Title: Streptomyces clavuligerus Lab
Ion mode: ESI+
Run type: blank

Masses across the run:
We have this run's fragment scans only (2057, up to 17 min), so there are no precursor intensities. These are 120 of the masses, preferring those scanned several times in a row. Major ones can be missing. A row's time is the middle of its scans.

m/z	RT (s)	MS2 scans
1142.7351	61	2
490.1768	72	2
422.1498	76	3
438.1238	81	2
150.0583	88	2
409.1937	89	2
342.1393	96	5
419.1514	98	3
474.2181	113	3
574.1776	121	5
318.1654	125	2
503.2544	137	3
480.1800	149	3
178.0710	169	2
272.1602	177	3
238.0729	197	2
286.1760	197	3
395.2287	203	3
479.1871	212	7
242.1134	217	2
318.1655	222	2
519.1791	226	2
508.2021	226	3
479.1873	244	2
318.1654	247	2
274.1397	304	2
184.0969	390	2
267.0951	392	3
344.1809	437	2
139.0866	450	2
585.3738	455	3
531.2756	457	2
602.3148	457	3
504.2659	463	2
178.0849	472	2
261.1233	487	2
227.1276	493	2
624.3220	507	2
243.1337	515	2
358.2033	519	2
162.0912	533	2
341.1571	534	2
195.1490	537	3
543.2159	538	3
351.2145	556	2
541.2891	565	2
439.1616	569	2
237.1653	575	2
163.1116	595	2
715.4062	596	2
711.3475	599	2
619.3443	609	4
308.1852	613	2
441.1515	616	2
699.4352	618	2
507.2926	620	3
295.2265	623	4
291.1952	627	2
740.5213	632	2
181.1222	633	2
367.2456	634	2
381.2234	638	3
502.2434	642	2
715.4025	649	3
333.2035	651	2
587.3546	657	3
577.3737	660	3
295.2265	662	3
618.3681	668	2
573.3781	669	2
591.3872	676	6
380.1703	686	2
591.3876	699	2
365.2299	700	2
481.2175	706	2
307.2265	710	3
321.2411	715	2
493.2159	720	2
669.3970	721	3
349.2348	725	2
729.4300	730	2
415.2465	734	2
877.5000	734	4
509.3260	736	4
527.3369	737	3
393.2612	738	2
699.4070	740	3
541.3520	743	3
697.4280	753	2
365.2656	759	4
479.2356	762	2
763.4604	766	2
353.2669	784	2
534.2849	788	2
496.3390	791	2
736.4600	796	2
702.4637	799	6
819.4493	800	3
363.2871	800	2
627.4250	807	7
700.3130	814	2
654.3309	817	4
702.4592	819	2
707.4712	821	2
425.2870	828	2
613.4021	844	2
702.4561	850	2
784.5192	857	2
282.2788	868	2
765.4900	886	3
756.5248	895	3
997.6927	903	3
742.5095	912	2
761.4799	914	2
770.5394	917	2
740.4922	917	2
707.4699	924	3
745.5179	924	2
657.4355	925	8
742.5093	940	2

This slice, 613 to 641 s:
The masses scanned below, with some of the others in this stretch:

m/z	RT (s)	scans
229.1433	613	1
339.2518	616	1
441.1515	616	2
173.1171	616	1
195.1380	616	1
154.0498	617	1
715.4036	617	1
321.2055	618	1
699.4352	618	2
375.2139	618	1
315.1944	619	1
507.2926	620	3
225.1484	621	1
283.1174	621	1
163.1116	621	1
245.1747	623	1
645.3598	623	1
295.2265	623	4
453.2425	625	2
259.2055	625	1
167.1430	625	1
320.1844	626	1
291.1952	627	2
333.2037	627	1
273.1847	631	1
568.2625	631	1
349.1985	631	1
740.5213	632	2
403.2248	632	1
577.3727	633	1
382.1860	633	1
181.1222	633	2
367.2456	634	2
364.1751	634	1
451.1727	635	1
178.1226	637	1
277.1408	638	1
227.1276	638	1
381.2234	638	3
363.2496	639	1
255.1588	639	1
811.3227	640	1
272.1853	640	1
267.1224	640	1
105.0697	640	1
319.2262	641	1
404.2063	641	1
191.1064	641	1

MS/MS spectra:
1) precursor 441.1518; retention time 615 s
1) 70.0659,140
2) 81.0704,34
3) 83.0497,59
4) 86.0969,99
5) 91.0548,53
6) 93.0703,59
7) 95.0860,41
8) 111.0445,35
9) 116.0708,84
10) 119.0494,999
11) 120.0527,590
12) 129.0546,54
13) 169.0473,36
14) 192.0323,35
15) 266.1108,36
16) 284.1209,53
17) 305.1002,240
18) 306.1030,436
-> Low-mass fragments fit 129.0546 C6H9O3+, 116.0708 C5H10NO2+, 93.0703 C7H9+, 91.0548 C7H7+, 86.0969 C5H12N+, 83.0497 C5H7O+. Formula: undetermined. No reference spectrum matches.

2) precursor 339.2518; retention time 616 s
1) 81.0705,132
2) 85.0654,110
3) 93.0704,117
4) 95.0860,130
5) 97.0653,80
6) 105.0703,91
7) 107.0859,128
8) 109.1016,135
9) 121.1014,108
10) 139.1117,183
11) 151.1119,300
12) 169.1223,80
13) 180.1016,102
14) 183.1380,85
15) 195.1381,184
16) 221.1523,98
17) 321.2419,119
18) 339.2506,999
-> Precursor loses H2O to 321.2419. Low-mass fragments fit 169.1223 C10H17O2+, 151.1119 C10H15O+, 139.1117 C9H15O+, 121.1014 C9H13+, 109.1016 C8H13+, 107.0859 C8H11+, 105.0703 C8H9+, 97.0653 C6H9O+, 95.0860 C7H11+, 93.0704 C7H9+, 85.0654 C5H9O+, 81.0705 C6H9+. Formula: undetermined. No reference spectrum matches.

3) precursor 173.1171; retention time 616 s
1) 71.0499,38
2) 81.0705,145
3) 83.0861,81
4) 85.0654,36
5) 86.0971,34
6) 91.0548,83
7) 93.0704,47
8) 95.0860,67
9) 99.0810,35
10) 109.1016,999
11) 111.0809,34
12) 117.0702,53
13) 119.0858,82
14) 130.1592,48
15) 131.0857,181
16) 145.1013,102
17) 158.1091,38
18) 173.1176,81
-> Ion formula C9H17O3+; adduct and structure open.
Peak assignments:
  173.1176 C9H17O3+ precursor
  119.0858 C9H11+ loss of 3 H2O
  109.1016 C8H13+ loss of CH2O2 + H2O
  95.0860 C7H11+ loss of C2H6O3
  93.0704 C7H9+
  91.0548 C7H7+
  83.0861 C6H11+ loss of C3H6O3
  81.0705 C6H9+ loss of C3H8O3

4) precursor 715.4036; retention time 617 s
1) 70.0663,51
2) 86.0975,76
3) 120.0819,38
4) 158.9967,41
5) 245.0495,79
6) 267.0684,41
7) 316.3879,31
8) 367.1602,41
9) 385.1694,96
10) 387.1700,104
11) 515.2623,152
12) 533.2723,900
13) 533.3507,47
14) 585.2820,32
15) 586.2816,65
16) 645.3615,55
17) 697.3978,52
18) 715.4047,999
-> C38H60NaO11+; most likely C38H60O11 as [M+Na]+. No structure assigned.
Peak assignments:
  715.4047 C38H60NaO11+ precursor
  645.3615 C34H54NaO10+ loss of C4H6O
  533.2723 C27H42NaO9+ loss of C11H18O2
  515.2623 C27H40NaO8+
  367.1602 C15H27O10+
  267.0684 C7H16NaO9+

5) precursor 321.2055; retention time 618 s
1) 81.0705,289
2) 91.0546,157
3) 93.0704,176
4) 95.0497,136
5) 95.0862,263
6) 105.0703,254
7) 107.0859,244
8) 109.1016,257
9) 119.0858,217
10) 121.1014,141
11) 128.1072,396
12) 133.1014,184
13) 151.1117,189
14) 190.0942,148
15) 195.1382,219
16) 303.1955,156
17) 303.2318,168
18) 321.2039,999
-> Precursor loses H2O to 303.1955. Low-mass fragments fit 151.1117 C10H15O+, 133.1014 C10H13+, 128.1072 C7H14NO+, 121.1014 C9H13+, 119.0858 C9H11+, 109.1016 C8H13+, 107.0859 C8H11+, 105.0703 C8H9+, 95.0862 C7H11+, 95.0497 C6H7O+, 93.0704 C7H9+, 91.0546 C7H7+, 81.0705 C6H9+. Formula: undetermined. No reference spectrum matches.

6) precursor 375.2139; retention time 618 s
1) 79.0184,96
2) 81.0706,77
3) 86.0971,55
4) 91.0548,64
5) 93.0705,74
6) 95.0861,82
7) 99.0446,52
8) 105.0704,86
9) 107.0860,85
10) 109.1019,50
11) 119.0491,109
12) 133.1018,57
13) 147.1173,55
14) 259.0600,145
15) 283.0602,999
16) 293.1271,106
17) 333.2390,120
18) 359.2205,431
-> Tentative composition C20H32NaO5+. Much of the strong signal is not assigned to this ion.

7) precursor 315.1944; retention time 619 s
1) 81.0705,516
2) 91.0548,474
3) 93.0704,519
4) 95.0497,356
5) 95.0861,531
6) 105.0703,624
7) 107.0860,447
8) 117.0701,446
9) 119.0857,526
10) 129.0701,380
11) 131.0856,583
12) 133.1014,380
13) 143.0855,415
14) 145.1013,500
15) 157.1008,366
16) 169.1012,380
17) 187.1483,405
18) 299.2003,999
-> Low-mass fragments fit 169.1012 C13H13+, 157.1008 C12H13+, 145.1013 C11H13+, 143.0855 C11H11+, 133.1014 C10H13+, 131.0856 C10H11+, 129.0701 C10H9+, 119.0857 C9H11+, 117.0701 C9H9+, 107.0860 C8H11+, 105.0703 C8H9+, 95.0861 C7H11+, 95.0497 C6H7O+, 93.0704 C7H9+, 91.0548 C7H7+, 81.0705 C6H9+. Formula: undetermined. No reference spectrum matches.

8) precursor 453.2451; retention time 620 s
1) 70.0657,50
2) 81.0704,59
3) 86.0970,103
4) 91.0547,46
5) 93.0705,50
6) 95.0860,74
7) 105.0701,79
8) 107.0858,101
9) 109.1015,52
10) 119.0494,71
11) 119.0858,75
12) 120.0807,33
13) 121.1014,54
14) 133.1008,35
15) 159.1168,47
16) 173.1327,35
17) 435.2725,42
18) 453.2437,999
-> Low-mass fragments fit 173.1327 C13H17+, 159.1168 C12H15+, 133.1008 C10H13+, 121.1014 C9H13+, 120.0807 C8H10N+, 119.0858 C9H11+, 109.1015 C8H13+, 107.0858 C8H11+, 105.0701 C8H9+, 95.0860 C7H11+, 93.0705 C7H9+, 91.0547 C7H7+, 86.0970 C5H12N+, 81.0704 C6H9+, 70.0657 C4H8N+. Formula: undetermined. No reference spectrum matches.

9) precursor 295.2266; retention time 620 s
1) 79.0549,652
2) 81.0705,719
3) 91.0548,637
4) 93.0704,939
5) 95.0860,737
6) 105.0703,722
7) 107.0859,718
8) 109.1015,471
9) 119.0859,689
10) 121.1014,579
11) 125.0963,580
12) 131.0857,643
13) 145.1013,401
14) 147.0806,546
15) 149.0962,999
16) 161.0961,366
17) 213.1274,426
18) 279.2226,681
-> C18H31O3+; most likely C18H30O3 as [M+H]+. No structure assigned.
Peak assignments:
  161.0961 C11H13O+
  149.0962 C10H13O+ loss of C8H18O2
  147.0806 C10H11O+
  145.1013 C11H13+
  131.0857 C10H11+
  125.0963 C8H13O+ loss of C10H18O2
  121.1014 C9H13+ loss of C9H18O3
  119.0859 C9H11+ loss of C9H20O3
  109.1015 C8H13+ loss of C10H18O3
  107.0859 C8H11+ loss of C10H20O3
  105.0703 C8H9+ loss of C10H22O3
  95.0860 C7H11+
  93.0704 C7H9+
  91.0548 C7H7+
  81.0705 C6H9+
  79.0549 C6H7+

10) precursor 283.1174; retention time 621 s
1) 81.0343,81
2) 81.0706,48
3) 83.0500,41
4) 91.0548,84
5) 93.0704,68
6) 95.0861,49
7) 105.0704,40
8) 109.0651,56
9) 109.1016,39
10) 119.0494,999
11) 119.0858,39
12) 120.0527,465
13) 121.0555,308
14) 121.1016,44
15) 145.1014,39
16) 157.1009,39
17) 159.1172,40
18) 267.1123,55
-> C14H19O6+; most likely C14H18O6 as [M+H]+. No structure assigned. Likely class: Benzene and substituted derivatives.
Peak assignments:
  121.1016 C9H13+ loss of C5H6O6
  119.0494 C8H7O+ loss of C6H12O5
  109.0651 C7H9O+ loss of C7H10O5
  105.0704 C8H9+ loss of C6H10O6
  95.0861 C7H11+ loss of C7H8O6
  93.0704 C7H9+ loss of C7H10O6
  91.0548 C7H7+ loss of C7H12O6
  83.0500 C5H7O+
  81.0706 C6H9+
  81.0343 C5H5O+

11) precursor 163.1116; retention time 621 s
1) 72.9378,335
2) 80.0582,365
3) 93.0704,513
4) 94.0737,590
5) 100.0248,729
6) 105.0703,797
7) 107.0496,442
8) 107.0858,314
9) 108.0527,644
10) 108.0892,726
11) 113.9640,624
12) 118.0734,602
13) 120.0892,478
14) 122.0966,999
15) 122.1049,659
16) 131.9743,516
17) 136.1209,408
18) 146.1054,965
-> C11H15O+; most likely C11H14O as [M+H]+. No structure assigned. Much of the strong signal is not assigned to this ion.

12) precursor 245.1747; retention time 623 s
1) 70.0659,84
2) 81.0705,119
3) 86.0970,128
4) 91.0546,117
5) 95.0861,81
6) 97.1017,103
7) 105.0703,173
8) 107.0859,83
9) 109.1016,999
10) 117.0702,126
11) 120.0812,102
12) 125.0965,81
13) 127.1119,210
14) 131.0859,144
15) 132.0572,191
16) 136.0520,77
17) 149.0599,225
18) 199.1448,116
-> Low-mass fragments fit 127.1119 C8H15O+, 125.0965 C8H13O+, 120.0812 C8H10N+, 109.1016 C8H13+, 97.1017 C7H13+, 95.0861 C7H11+, 86.0970 C5H12N+, 81.0705 C6H9+. Formula: undetermined. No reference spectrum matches.

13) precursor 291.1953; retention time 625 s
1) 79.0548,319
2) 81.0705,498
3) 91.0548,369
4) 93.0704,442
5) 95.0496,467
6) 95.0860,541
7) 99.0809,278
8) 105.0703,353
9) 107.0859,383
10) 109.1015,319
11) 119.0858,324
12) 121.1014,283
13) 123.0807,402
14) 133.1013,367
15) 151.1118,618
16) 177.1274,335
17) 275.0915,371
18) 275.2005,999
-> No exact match. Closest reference: FA 18:2;O3 ([M+H-2H2O]+ 293.2111), shifted by -2.0157 (-H2). Ion formula C18H27O3+. The scaffold is a hypothesis.
Peak assignments:
  151.1118 C10H15O+ loss of C8H12O2
  133.1013 C10H13+ loss of C8H14O3
  123.0807 C8H11O+ loss of C10H16O2
  121.1014 C9H13+ loss of C9H14O3
  119.0858 C9H11+ loss of C9H16O3
  109.1015 C8H13+ loss of C10H14O3
  107.0859 C8H11+ loss of C10H16O3
  105.0703 C8H9+ loss of C10H18O3
  95.0860 C7H11+ loss of C11H16O3
  95.0496 C6H7O+ loss of C12H20O2
  93.0704 C7H9+ loss of C11H18O3
  91.0548 C7H7+
  81.0705 C6H9+
  79.0548 C6H7+

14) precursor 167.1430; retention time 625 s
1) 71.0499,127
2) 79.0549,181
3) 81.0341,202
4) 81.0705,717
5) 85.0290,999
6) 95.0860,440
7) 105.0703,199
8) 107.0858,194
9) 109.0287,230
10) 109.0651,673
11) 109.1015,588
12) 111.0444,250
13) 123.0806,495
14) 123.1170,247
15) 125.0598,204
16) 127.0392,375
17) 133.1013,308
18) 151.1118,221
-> C11H19O+; most likely C11H18O as [M+H]+. No structure assigned.
Candidates for C11H18O [M+H]+, with the chance of each:
  0.10 2-(4-methylcyclohex-3-en-1-yl)but-3-en-2-ol, C=CC(C)(O)C1CC=C(C)CC1
  0.04 3-[(1S)-4-methylcyclohex-3-en-1-yl]but-2-en-1-ol, CC1=CCC(C(C)=CCO)CC1
  0.04 Nopol, CC1(C)C2CC=C(CCO)C1C2
  0.82 not listed
Peak assignments:
  151.1118 C10H15O+ loss of CH4
  133.1013 C10H13+
  123.1170 C9H15+ loss of C2H4O
  123.0806 C8H11O+ loss of C3H8
  109.1015 C8H13+ loss of C3H6O
  109.0651 C7H9O+ loss of C4H10
  107.0858 C8H11+ loss of C3H8O
  105.0703 C8H9+
  95.0860 C7H11+ loss of C4H8O
  81.0705 C6H9+ loss of C5H10O
  81.0341 C5H5O+ loss of C6H14
  79.0549 C6H7+ loss of C5H12O
  71.0499 C4H7O+ loss of C7H12

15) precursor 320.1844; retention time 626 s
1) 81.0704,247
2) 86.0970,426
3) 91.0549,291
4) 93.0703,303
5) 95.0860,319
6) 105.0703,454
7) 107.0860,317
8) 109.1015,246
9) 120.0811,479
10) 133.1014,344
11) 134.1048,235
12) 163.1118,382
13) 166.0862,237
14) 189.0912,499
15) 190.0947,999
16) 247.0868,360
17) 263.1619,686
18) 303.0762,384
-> C18H26NO4+; most likely C18H25NO4 as [M+H]+. No structure assigned. Likely class: Carboxylic acids and derivatives.
Peak assignments:
  189.0912 C12H13O2+ loss of C6H13NO2
  166.0862 C9H12NO2+ loss of C9H14O2
  163.1118 C11H15O+ loss of C7H11NO3
  133.1014 C10H13+ loss of C8H13NO4
  120.0811 C8H10N+
  109.1015 C8H13+
  107.0860 C8H11+
  105.0703 C8H9+
  95.0860 C7H11+
  93.0703 C7H9+
  91.0549 C7H7+
  86.0970 C5H12N+
  81.0704 C6H9+

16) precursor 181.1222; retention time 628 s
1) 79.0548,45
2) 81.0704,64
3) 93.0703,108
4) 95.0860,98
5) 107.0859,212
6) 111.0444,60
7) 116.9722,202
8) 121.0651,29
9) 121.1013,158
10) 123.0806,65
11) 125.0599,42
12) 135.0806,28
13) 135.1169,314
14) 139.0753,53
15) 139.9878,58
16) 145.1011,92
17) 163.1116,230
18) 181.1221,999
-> Dihydroactinidiolide, C11H16O2, [M+H]+, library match (level 2). SMILES O=C1C=C2C(C)(C)CCCC2(C)O1. Class: Organoheterocyclic compounds / Benzofurans.
Peak assignments:
  181.1221 C11H17O2+ precursor
  163.1116 C11H15O+ loss of H2O
  145.1011 C11H13+ loss of 2 H2O
  139.0753 C8H11O2+ loss of C3H6
  135.1169 C10H15+ loss of CH2O2
  125.0599 C7H9O2+ loss of C4H8
  123.0806 C8H11O+ loss of C3H6O
  121.1013 C9H13+ loss of C2H4O2
  121.0651 C8H9O+ loss of C3H8O
  111.0444 C6H7O2+ loss of C5H10
  107.0859 C8H11+ loss of C3H6O2
  95.0860 C7H11+ loss of C4H6O2
  93.0703 C7H9+ loss of C4H8O2
  81.0704 C6H9+ loss of C5H8O2
  79.0548 C6H7+ loss of C5H10O2

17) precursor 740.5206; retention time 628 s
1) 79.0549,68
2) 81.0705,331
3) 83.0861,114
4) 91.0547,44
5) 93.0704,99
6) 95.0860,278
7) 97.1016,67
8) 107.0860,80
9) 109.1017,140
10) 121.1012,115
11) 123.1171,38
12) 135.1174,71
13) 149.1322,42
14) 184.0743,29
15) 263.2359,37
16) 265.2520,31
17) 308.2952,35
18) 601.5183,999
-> Tentative composition C41H75NO8P+.
Peak assignments:
  601.5183 C39H69O4+ loss of C2H6NO4P
  149.1322 C11H17+
  135.1174 C10H15+
  121.1012 C9H13+
  109.1017 C8H13+
  107.0860 C8H11+
  97.1016 C7H13+
  95.0860 C7H11+
  93.0704 C7H9+
  91.0547 C7H7+
  83.0861 C6H11+
  81.0705 C6H9+
  79.0549 C6H7+

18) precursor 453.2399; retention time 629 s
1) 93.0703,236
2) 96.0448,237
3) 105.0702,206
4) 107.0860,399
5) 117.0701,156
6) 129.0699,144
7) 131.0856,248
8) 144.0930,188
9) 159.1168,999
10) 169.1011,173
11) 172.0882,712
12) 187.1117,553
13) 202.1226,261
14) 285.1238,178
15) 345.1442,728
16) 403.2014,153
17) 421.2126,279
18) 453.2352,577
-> Low-mass fragments fit 169.1011 C13H13+, 159.1168 C12H15+, 131.0856 C10H11+, 129.0699 C10H9+, 117.0701 C9H9+, 107.0860 C8H11+, 105.0702 C8H9+, 96.0448 C5H6NO+, 93.0703 C7H9+. Candidate ion formulas, none certain: C26H33N2O5+, score 0.20. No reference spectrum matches.

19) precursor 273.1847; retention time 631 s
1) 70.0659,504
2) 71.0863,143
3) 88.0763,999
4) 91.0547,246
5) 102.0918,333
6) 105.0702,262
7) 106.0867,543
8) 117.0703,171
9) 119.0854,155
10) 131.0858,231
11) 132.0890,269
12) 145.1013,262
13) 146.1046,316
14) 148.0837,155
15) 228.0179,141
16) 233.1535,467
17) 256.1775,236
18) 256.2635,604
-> Low-mass fragments fit 145.1013 C11H13+, 131.0858 C10H11+, 119.0854 C9H11+, 117.0703 C9H9+, 105.0702 C8H9+, 91.0547 C7H7+, 71.0863 C5H11+. Formula: undetermined. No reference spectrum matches.

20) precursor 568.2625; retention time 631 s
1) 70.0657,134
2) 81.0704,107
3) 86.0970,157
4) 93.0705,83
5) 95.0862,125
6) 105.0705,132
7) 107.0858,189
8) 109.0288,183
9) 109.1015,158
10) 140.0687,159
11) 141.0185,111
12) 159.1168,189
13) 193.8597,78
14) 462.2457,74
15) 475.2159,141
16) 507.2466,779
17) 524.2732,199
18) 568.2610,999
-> Likely COC1C=CC=C(C)C(=O)NC2=CC(=O)C(N)=C(CC(C)CC(OC)C(O)C(C)C=C(C)C1OC(N)=O)C2=O (C28H39N3O8, [M+Na]+).
Candidates for C28H39N3O8 [M+Na]+, with the chance of each:
  0.76 COC1C=CC=C(C)C(=O)NC2=CC(=O)C(N)=C(CC(C)CC(OC)C(O)C(C)C=C(C)C1OC(N)=O)C2=O
  0.24 not listed
Peak assignments:
  568.2610 C28H39N3NaO8+ precursor
  524.2732 C27H39N3NaO6+ loss of CO2
  507.2466 C27H36N2NaO6+ loss of CH3NO2
  159.1168 C12H15+
  141.0185 C6H5O4+
  140.0687 C5H11NNaO2+
  109.1015 C8H13+
  109.0288 C6H5O2+
  107.0858 C8H11+
  105.0705 C8H9+
  95.0862 C7H11+
  93.0705 C7H9+
  86.0970 C5H12N+
  81.0704 C6H9+
  70.0657 C4H8N+

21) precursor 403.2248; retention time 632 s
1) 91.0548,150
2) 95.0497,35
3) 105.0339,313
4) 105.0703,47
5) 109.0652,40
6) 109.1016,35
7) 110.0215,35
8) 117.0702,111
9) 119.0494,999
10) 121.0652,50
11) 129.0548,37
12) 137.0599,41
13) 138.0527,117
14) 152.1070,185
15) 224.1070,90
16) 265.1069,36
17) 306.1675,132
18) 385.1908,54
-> Low-mass fragments fit 152.1070 C9H14NO+, 121.0652 C8H9O+, 117.0702 C9H9+, 91.0548 C7H7+. Formula: undetermined. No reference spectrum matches.

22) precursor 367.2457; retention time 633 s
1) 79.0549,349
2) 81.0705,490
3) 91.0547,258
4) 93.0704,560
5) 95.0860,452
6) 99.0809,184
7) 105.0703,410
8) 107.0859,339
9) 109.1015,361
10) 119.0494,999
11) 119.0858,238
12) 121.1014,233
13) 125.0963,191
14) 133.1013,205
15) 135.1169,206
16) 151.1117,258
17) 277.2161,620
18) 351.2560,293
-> Ion formula C21H35O5+; adduct and structure open.
Peak assignments:
  277.2161 C18H29O2+ loss of C3H6O3
  151.1117 C10H15O+
  135.1169 C10H15+
  133.1013 C10H13+
  125.0963 C8H13O+
  121.1014 C9H13+
  119.0858 C9H11+
  119.0494 C8H7O+
  109.1015 C8H13+
  107.0859 C8H11+
  105.0703 C8H9+
  99.0809 C6H11O+
  95.0860 C7H11+
  93.0704 C7H9+
  91.0547 C7H7+
  81.0705 C6H9+
  79.0549 C6H7+

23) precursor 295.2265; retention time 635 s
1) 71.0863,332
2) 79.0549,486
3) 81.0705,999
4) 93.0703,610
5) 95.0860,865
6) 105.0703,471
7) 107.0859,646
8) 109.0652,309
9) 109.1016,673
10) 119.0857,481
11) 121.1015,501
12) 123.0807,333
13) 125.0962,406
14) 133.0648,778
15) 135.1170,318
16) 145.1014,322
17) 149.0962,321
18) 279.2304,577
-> C18H31O3+; most likely C18H30O3 as [M+H]+. No structure assigned.
Peak assignments:
  149.0962 C10H13O+ loss of C8H18O2
  145.1014 C11H13+
  135.1170 C10H15+ loss of C8H16O3
  133.0648 C9H9O+
  125.0962 C8H13O+ loss of C10H18O2
  123.0807 C8H11O+ loss of C10H20O2
  121.1015 C9H13+ loss of C9H18O3
  119.0857 C9H11+ loss of C9H20O3
  109.1016 C8H13+ loss of C10H18O3
  109.0652 C7H9O+ loss of C11H22O2
  107.0859 C8H11+ loss of C10H20O3
  105.0703 C8H9+ loss of C10H22O3
  95.0860 C7H11+
  93.0703 C7H9+
  81.0705 C6H9+
  79.0549 C6H7+
  71.0863 C5H11+

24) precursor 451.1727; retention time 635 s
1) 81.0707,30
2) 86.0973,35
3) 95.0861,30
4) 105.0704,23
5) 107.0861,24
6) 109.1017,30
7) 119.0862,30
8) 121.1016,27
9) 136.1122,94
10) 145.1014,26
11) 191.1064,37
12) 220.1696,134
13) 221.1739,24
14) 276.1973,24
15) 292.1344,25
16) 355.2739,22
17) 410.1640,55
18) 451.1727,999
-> Low-mass fragments fit 145.1014 C11H13+, 136.1122 C9H14N+, 121.1016 C9H13+, 119.0862 C9H11+, 109.1017 C8H13+, 107.0861 C8H11+, 105.0704 C8H9+, 95.0861 C7H11+. Formula: undetermined. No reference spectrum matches.

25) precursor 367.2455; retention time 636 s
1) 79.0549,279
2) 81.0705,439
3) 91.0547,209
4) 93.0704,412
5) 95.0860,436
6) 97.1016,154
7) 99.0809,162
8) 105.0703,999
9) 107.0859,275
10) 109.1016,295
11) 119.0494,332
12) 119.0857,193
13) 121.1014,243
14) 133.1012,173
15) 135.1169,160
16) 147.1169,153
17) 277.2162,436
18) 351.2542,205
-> Low-mass fragments fit 147.1169 C11H15+, 135.1169 C10H15+, 133.1012 C10H13+, 121.1014 C9H13+, 119.0857 C9H11+, 109.1016 C8H13+, 107.0859 C8H11+, 105.0703 C8H9+, 99.0809 C6H11O+, 97.1016 C7H13+, 95.0860 C7H11+, 93.0704 C7H9+, 91.0547 C7H7+, 81.0705 C6H9+, 79.0549 C6H7+. Candidate ion formulas, none certain: C19H36NaO5+, score 0.09. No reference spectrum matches.

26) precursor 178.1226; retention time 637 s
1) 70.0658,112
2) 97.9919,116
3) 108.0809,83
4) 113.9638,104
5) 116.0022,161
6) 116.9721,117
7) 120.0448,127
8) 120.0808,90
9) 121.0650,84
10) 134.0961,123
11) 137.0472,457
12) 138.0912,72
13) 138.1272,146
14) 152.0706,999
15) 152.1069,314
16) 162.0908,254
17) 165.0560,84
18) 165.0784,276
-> Tentative composition C11H16NO+. Much of the strong signal is not assigned to this ion.

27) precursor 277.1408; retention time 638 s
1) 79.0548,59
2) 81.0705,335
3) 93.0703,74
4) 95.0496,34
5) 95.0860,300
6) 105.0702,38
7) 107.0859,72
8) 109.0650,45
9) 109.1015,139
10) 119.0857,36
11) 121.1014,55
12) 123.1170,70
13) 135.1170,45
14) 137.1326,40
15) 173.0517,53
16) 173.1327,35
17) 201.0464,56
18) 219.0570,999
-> Tentative composition C14H22NaO4+. The call may need more than this one scan. Much of the strong signal is not assigned to this ion.

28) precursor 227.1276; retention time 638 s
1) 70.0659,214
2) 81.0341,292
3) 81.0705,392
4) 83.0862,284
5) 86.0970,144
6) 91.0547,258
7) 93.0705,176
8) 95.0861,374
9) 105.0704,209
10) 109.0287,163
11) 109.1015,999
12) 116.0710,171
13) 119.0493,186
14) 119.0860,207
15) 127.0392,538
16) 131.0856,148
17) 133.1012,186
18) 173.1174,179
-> Precursor loses C5H8O4 to 95.0861, C6H10O4 to 81.0705. Low-mass fragments fit 173.1174 C9H17O3+, 133.1012 C10H13+, 127.0392 C6H7O3+, 119.0860 C9H11+, 109.1015 C8H13+, 109.0287 C6H5O2+, 105.0704 C8H9+, 95.0861 C7H11+, 93.0705 C7H9+, 91.0547 C7H7+, 86.0970 C5H12N+, 83.0862 C6H11+, 81.0705 C6H9+, 81.0341 C5H5O+. Formula: undetermined. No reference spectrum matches.

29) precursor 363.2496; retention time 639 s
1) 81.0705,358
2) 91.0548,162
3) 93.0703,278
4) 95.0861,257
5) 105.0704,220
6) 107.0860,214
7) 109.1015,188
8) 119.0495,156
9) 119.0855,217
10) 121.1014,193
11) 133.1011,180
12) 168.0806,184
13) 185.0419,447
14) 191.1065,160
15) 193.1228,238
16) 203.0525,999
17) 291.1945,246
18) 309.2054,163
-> Low-mass fragments fit 133.1011 C10H13+, 121.1014 C9H13+, 119.0855 C9H11+, 109.1015 C8H13+, 107.0860 C8H11+, 105.0704 C8H9+, 95.0861 C7H11+, 93.0703 C7H9+, 91.0548 C7H7+, 81.0705 C6H9+. Formula: undetermined. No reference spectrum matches.

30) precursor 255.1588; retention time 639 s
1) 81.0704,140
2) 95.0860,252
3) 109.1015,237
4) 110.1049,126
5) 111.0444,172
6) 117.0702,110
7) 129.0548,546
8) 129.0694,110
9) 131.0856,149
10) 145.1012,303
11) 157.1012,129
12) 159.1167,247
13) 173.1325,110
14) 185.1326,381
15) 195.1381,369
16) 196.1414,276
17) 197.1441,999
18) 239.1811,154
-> Tentative composition C14H23O4+.
Peak assignments:
  195.1381 C12H19O2+ loss of C2H4O2
  173.1325 C13H17+
  159.1167 C12H15+
  157.1012 C12H13+
  145.1012 C11H13+
  131.0856 C10H11+
  129.0694 C10H9+
  129.0548 C6H9O3+ loss of C8H14O
  117.0702 C9H9+
  111.0444 C6H7O2+ loss of C8H16O2
  109.1015 C8H13+ loss of C6H10O4
  95.0860 C7H11+ loss of C7H12O4
  81.0704 C6H9+ loss of C8H14O4

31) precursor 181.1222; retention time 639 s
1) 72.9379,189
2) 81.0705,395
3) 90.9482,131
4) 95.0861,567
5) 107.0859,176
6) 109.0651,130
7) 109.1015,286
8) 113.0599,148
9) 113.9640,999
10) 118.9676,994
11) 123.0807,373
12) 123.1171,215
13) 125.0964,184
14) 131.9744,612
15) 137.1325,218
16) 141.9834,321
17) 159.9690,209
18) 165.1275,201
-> Ion formula C11H17O2+; adduct and structure open. Much of the strong signal is not assigned to this ion.

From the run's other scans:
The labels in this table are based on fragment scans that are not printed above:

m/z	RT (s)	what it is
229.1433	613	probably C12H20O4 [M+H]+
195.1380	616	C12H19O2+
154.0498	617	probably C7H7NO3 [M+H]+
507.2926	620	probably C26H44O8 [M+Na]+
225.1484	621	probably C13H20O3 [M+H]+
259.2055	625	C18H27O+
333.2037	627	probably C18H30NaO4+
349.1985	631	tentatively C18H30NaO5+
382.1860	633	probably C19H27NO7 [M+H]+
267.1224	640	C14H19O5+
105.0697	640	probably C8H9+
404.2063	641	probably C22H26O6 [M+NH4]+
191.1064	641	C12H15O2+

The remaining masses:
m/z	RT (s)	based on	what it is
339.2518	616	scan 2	not assigned
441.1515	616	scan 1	not assigned
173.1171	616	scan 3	C9H17O3+
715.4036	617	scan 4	probably C38H60O11 [M+Na]+
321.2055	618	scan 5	not assigned
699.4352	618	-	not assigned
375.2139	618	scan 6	tentatively C20H32NaO5+ (the spectrum may be mixed)
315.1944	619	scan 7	not assigned
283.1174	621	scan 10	probably C14H18O6 [M+H]+
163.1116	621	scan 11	probably C11H14O [M+H]+ (the spectrum may be mixed)
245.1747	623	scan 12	not assigned
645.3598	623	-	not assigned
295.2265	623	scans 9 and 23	probably C18H30O3 [M+H]+
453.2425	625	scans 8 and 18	not assigned
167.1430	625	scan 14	probably C11H18O [M+H]+
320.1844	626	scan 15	probably C18H25NO4 [M+H]+
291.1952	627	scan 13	C18H27O3+
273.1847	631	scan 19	not assigned
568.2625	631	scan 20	likely COC1C=CC=C(C)C(=O)NC2=CC(=O)C(N)=C(CC(C)CC(OC)C(O)C(C)C=C(C)C1OC(N)=O)C2=O, C28H39N3O8 [M+Na]+
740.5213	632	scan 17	tentatively C41H75NO8P+
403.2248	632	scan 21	not assigned
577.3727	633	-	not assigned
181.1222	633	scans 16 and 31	putatively Dihydroactinidiolide, C11H16O2 [M+H]+
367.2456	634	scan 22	C21H35O5+
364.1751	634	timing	probably [M+H-H2O]+ of the molecule that gives 382.1860 (C19H27NO7)
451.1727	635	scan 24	not assigned
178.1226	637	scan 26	tentatively C11H16NO+ (the spectrum may be mixed)
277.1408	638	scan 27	tentatively C14H22NaO4+ (the spectrum may be mixed)
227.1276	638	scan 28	not assigned
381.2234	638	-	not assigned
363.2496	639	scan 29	not assigned
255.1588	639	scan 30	tentatively C14H23O4+
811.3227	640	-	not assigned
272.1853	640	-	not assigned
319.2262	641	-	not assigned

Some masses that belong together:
- At 633 s, 2 masses probably come from one molecule, C19H27NO7: 382.1860 [M+H]+ and 364.1751 [M+H-H2O]+.